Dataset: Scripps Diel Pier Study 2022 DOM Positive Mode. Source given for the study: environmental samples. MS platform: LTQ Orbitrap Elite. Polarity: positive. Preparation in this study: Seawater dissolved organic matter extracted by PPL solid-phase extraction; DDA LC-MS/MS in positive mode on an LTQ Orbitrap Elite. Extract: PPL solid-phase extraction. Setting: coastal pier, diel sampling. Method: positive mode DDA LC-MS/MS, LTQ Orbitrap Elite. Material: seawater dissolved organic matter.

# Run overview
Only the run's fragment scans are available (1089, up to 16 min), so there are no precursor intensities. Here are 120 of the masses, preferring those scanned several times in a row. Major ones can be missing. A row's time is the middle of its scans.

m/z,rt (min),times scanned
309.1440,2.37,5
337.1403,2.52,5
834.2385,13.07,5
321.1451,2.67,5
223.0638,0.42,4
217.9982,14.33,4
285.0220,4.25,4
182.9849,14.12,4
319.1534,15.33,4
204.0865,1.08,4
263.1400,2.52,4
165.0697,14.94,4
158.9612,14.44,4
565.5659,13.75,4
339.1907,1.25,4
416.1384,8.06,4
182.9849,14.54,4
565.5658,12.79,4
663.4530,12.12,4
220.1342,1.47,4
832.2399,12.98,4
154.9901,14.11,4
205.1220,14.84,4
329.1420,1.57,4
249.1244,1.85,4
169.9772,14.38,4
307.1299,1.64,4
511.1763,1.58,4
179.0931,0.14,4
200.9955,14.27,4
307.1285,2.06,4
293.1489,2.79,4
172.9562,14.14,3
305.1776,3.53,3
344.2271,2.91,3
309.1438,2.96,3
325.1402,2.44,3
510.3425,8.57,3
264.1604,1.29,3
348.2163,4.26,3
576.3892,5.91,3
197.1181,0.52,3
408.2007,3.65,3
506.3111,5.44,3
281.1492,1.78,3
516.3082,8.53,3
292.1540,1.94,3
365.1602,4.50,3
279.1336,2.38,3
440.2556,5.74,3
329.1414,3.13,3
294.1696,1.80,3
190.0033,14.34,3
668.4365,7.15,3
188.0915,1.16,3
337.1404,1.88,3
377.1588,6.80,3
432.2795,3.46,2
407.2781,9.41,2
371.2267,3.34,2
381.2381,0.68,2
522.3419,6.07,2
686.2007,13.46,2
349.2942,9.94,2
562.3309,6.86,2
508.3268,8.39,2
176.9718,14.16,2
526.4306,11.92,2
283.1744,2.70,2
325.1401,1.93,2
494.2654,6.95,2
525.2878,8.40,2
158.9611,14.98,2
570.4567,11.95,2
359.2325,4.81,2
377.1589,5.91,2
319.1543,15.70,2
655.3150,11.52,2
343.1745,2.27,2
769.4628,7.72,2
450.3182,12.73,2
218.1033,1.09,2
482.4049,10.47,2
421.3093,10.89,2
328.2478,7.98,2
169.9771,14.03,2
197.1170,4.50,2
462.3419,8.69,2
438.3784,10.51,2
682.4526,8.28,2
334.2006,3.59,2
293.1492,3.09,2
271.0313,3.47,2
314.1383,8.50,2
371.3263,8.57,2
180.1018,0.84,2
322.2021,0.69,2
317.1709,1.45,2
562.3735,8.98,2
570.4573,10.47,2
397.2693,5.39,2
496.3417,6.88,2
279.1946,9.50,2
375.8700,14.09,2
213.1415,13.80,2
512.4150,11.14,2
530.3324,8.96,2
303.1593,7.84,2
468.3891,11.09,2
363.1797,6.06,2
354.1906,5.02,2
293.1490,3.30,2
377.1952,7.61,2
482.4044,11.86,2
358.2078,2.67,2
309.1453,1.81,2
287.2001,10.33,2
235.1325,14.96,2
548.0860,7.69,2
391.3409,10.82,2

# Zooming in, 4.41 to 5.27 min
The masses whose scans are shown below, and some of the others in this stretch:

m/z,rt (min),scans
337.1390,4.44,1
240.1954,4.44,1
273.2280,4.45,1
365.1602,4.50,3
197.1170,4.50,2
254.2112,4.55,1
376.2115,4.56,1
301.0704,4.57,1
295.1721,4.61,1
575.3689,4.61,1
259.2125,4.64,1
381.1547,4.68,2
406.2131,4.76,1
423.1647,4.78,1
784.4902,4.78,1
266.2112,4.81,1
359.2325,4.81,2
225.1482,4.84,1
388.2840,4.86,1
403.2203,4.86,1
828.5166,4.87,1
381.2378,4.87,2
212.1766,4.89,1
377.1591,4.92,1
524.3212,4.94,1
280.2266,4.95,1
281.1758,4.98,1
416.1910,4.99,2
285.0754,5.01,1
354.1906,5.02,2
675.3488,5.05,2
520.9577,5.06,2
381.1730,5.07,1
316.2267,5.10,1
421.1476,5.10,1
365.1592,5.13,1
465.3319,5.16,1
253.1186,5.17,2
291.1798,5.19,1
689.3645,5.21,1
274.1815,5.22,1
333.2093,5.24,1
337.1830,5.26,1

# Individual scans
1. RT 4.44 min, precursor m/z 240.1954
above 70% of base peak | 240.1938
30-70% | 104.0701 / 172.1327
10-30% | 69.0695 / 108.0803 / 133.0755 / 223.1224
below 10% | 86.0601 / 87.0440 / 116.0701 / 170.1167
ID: Ion C14H26NO2+, likely [M+H]+ of C14H25NO2; structure open.
Annotated peaks: 69.0695 = C5H9+; 86.0601 = C4H8NO+; 87.0440 = C4H7O2+; 104.0701 = C4H10NO2+; 108.0803 = C7H10N+; 116.0701 = C5H10NO2+; 170.1167 = C9H16NO2+ (C5H10 lost); 172.1327 = C9H18NO2+ (C5H8 lost); 240.1938 = precursor
Possible structures for C14H25NO2 [M+H]+ (probability): CC(C)=CCN(CC=C(C)C)CCCC(=O)O (in silico): 11%; not listed: 89%

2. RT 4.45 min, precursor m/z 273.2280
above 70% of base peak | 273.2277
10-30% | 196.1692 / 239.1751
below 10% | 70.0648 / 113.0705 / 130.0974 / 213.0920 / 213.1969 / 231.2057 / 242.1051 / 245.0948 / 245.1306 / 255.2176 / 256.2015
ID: Ion formula C13H29N4O2+; adduct and structure open.
Annotated peaks: 70.0648 = C4H8N+; 113.0705 = C5H9N2O+; 130.0974 = C5H12N3O+; 196.1692 = C12H22NO+ (CH7N3O lost); 231.2057 = C12H27N2O2+ (CH2N2 lost); 255.2176 = C13H27N4O+ (H2O lost); 256.2015 = C13H26N3O2+ (NH3 lost); 273.2277 = precursor
Possible structures for C13H28N4O2 [M+H]+ (probability): CCCCCCCNC(CCCNC(=N)N)C(=O)O: 33%; CCCCCC(C)NC(CCCNC(=N)N)C(=O)O: 11%; not listed: 56%

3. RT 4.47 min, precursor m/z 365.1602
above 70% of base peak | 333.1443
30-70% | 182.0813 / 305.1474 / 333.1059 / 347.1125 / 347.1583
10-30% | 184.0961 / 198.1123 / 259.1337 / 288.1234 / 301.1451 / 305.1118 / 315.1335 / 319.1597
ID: Likely metal adduct ion.

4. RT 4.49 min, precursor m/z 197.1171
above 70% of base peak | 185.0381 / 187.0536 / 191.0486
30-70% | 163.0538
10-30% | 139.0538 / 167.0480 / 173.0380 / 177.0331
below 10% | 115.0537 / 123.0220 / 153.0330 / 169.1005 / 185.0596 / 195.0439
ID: No confident formula. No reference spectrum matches.

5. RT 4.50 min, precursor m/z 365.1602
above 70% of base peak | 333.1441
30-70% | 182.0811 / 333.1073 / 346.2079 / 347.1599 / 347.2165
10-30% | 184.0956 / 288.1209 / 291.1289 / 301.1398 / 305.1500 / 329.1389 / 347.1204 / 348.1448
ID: Mass differences fit 2 H2O to 329.1389. No confident formula. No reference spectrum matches.

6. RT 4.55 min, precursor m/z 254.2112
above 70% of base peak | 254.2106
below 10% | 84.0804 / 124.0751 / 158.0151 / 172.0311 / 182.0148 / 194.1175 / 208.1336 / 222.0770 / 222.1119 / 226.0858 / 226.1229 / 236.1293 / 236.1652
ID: Ion formula probably C15H28NO2+. This spectrum alone may not be enough to confirm it.

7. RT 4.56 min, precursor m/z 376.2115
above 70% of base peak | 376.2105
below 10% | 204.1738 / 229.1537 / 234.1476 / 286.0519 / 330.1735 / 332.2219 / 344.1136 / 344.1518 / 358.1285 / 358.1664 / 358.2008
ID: Ion formula C21H30NO5+; adduct and structure open. A better scan would help confirm this.

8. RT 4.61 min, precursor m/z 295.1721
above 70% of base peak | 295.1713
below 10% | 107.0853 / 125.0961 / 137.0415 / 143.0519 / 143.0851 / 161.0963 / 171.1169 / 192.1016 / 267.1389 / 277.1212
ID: Mass differences fit C2H4 to 267.1389. Small ions: 107.0853 C8H11+. Formula candidates: C17H27O2S+ 0.37. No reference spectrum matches.

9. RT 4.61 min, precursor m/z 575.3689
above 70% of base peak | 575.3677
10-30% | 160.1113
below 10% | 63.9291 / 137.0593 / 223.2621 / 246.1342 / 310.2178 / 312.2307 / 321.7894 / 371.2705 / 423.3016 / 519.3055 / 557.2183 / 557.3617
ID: Small ions: 160.1113 C11H14N+, 137.0593 C8H9O2+. No confident formula. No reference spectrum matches.

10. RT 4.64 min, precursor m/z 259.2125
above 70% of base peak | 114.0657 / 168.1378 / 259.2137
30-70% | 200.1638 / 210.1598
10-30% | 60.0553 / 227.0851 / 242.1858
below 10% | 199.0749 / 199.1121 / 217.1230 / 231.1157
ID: Ion C12H27N4O2+, likely [M+H]+ of C12H26N4O2; structure open. Likely class: Carboxylic acids and derivatives.
Annotated peaks: 114.0657 = C4H8N3O+; 168.1378 = C10H18NO+ (C2H9N3O lost); 200.1638 = C11H22NO2+ (CH5N3 lost); 210.1598 = C11H20N3O+; 242.1858 = C12H24N3O2+ (NH3 lost); 259.2137 = precursor

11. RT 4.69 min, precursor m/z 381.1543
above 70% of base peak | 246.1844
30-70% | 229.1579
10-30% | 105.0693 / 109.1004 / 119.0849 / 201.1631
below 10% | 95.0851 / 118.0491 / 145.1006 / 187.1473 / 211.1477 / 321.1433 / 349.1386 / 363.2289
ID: Ion formula probably C19H25O8+. Another ion of the same compound would help confirm this.
Annotated peaks: 95.0851 = C7H11+; 105.0693 = C8H9+; 109.1004 = C8H13+; 119.0849 = C9H11+; 145.1006 = C11H13+; 187.1473 = C14H19+; 201.1631 = C15H21+; 211.1477 = C16H19+; 229.1579 = C16H21O+

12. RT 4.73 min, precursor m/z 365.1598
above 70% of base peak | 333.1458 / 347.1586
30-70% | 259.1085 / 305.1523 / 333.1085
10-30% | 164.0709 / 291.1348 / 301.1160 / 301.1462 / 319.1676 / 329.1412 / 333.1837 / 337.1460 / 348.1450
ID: Likely metal adduct ion.

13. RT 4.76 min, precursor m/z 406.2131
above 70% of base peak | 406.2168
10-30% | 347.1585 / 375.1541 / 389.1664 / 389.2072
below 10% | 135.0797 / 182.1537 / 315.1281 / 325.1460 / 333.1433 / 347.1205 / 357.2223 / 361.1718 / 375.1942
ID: Small ions: 135.0797 C9H11O+. No confident formula. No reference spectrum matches.

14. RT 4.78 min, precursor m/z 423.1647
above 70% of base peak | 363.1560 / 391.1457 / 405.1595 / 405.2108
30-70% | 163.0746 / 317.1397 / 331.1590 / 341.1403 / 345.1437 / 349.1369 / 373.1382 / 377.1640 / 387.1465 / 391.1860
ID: No confident formula. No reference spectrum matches.

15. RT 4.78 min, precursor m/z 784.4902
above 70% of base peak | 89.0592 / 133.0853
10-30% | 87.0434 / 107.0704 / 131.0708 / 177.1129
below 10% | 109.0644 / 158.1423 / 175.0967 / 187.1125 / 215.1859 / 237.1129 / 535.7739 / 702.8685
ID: [M+NH4]+ of C34H70O18, probably HO-PEG17-OH, OCCOCCOCCOCCOCCOCCOCCOCCOCCOCCOCCOCCOCCOCCOCCOCCOCCO.
Annotated peaks: 87.0434 = C4H7O2+; 89.0592 = C4H9O2+ from *CCOCCO; 107.0704 = C4H11O3+ from *OCCOCCO; 109.0644 = C7H9O+; 133.0853 = C6H13O3+ from *CCOCCOCCO; 175.0967 = C8H15O4+
Possible structures for C34H70O18 [M+NH4]+ (probability): HO-PEG17-OH, OCCOCCOCCOCCOCCOCCOCCOCCOCCOCCOCCOCCOCCOCCOCCOCCOCCO: 83%; not listed: 17%

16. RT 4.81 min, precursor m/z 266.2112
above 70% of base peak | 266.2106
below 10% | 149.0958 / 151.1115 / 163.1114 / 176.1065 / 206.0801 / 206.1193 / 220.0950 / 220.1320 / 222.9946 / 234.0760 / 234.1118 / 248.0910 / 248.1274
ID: Ion formula probably C16H28NO2+.

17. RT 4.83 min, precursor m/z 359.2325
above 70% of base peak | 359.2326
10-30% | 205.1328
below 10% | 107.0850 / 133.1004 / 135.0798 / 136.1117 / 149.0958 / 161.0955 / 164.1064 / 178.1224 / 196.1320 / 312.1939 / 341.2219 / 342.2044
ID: Ion formula C21H31N2O3+; adduct and structure open.
Annotated peaks: 107.0850 = C8H11+; 133.1004 = C10H13+; 135.0798 = C9H11O+; 136.1117 = C9H14N+; 149.0958 = C10H13O+; 161.0955 = C11H13O+; 164.1064 = C10H14NO+; 178.1224 = C11H16NO+; 196.1320 = C11H18NO2+; 205.1328 = C12H17N2O+; 312.1939 = C20H26NO2+ (CH5NO lost); 342.2044 = C21H28NO3+ (NH3 lost); 359.2326 = precursor

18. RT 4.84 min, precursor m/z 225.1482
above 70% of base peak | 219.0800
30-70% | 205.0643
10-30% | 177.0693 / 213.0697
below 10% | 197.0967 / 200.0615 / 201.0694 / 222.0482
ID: Ion formula probably C13H21O3+. This spectrum alone may not be enough to confirm it.

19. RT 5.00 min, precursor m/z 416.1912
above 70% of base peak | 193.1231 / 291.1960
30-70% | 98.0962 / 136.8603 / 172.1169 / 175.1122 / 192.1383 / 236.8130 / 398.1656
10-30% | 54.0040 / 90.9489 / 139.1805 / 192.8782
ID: Ion formula probably C19H30NO9+. Another ion of the same compound would help confirm this.

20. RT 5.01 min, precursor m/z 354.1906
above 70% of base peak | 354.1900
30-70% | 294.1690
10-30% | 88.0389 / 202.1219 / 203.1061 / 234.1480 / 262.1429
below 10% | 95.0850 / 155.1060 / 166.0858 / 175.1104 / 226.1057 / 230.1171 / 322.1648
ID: Ion C18H28NO6+, likely [M+H]+ of C18H27NO6; structure open.
Annotated peaks: 88.0389 = C3H6NO2+; 95.0850 = C7H11+; 155.1060 = C9H15O2+; 166.0858 = C9H12NO2+; 175.1104 = C12H15O+; 202.1219 = C13H16NO+; 203.1061 = C13H15O2+; 226.1057 = C11H16NO4+; 234.1480 = C14H20NO2+; 262.1429 = C15H20NO3+ (C3H8O3 lost); 294.1690 = C16H24NO4+ (C2H4O2 lost); 354.1900 = precursor
Possible structures for C18H27NO6 [M+H]+ (probability): COC(=O)CC1C(C(C)=CC=CC(C)C(=O)OC)CNC1C(=O)OC (in silico): 14%; not listed: 86%

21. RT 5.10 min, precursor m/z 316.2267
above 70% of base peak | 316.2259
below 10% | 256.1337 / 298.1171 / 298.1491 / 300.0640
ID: Ion formula C20H30NO2+; adduct and structure open.

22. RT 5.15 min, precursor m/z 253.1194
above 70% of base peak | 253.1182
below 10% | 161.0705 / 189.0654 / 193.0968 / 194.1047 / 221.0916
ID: Mass differences fit CH4O to 221.0916, C2H4O2 to 193.0968. No confident formula. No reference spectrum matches.

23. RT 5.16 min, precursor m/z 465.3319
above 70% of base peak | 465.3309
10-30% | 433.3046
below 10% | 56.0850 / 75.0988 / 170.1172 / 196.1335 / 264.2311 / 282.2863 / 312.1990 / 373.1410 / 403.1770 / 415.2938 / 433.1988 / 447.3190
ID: Ion formula C26H45N2O5+; adduct and structure open.
Annotated peaks: 170.1172 = C9H16NO2+; 264.2311 = C17H30NO+; 415.2938 = C25H39N2O3+; 433.3046 = C25H41N2O4+ (CH4O lost); 447.3190 = C26H43N2O4+ (H2O lost); 465.3309 = precursor

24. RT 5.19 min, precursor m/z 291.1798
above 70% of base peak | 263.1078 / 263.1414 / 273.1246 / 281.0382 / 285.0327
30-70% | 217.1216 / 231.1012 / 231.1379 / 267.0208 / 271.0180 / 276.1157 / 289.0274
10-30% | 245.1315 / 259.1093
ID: Ion formula probably C14H27O6+. This spectrum alone may not be enough to confirm it.

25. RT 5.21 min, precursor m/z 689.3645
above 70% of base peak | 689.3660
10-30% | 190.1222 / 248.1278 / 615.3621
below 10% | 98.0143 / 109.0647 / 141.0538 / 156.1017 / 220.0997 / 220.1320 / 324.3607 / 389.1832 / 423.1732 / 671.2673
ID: Mass differences fit C2H2O3 to 615.3621. Small ions: 141.0538 C7H9O3+, 109.0647 C7H9O+. No confident formula. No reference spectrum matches.

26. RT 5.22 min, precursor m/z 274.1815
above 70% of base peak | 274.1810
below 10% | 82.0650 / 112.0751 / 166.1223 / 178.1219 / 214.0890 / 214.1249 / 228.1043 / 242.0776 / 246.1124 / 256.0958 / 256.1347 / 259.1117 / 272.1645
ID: Small ions: 166.1223 C10H16NO+, 112.0751 C6H10NO+, 82.0650 C5H8N+. No confident formula. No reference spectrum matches.

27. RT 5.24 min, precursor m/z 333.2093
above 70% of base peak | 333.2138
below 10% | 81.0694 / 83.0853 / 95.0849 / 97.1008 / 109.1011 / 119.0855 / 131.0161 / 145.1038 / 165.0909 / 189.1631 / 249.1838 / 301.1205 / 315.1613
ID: Small ions: 109.1011 C8H13+, 97.1008 C7H13+, 95.0849 C7H11+, 83.0853 C6H11+, 81.0694 C6H9+. No confident formula. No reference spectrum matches.

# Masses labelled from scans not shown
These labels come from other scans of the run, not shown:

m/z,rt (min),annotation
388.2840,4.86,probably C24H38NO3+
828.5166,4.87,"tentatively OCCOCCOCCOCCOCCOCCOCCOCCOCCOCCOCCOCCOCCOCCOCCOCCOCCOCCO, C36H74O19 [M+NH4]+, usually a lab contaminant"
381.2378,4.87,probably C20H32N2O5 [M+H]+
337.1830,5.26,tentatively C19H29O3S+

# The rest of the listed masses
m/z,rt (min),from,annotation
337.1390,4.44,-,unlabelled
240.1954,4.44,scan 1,probably C14H25NO2 [M+H]+
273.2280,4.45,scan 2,C13H29N4O2+
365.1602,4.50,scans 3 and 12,probably a metal adduct ion
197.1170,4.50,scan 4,unlabelled
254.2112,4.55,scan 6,tentatively C15H28NO2+
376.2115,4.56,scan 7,probably C21H30NO5+
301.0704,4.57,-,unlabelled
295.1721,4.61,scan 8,unlabelled
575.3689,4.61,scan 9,unlabelled
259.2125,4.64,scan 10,probably C12H26N4O2 [M+H]+
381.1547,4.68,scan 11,tentatively C19H25O8+
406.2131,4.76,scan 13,unlabelled
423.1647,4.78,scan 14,unlabelled
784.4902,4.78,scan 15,"likely HO-PEG17-OH, C34H70O18 [M+NH4]+, usually a lab contaminant"
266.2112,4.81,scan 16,tentatively C16H28NO2+
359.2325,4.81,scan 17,C21H31N2O3+
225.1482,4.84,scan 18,tentatively C13H21O3+
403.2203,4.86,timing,probably [M+Na]+ of the molecule that gives 381.2378 (C20H32N2O5)
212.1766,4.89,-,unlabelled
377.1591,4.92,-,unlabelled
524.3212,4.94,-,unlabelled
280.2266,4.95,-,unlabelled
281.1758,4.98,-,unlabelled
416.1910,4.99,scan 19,tentatively C19H30NO9+
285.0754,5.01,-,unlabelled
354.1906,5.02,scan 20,probably C18H27NO6 [M+H]+
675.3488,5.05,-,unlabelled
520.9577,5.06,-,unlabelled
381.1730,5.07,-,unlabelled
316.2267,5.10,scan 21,probably C20H30NO2+
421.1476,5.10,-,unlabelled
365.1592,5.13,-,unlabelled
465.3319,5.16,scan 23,C26H45N2O5+
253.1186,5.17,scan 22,unlabelled
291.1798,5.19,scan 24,tentatively C14H27O6+
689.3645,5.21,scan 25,unlabelled
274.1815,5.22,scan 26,unlabelled
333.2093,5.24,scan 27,unlabelled

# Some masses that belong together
- At 4.87 min, 2 masses probably come from one molecule, C20H32N2O5: 381.2378 [M+H]+ and 403.2203 [M+Na]+.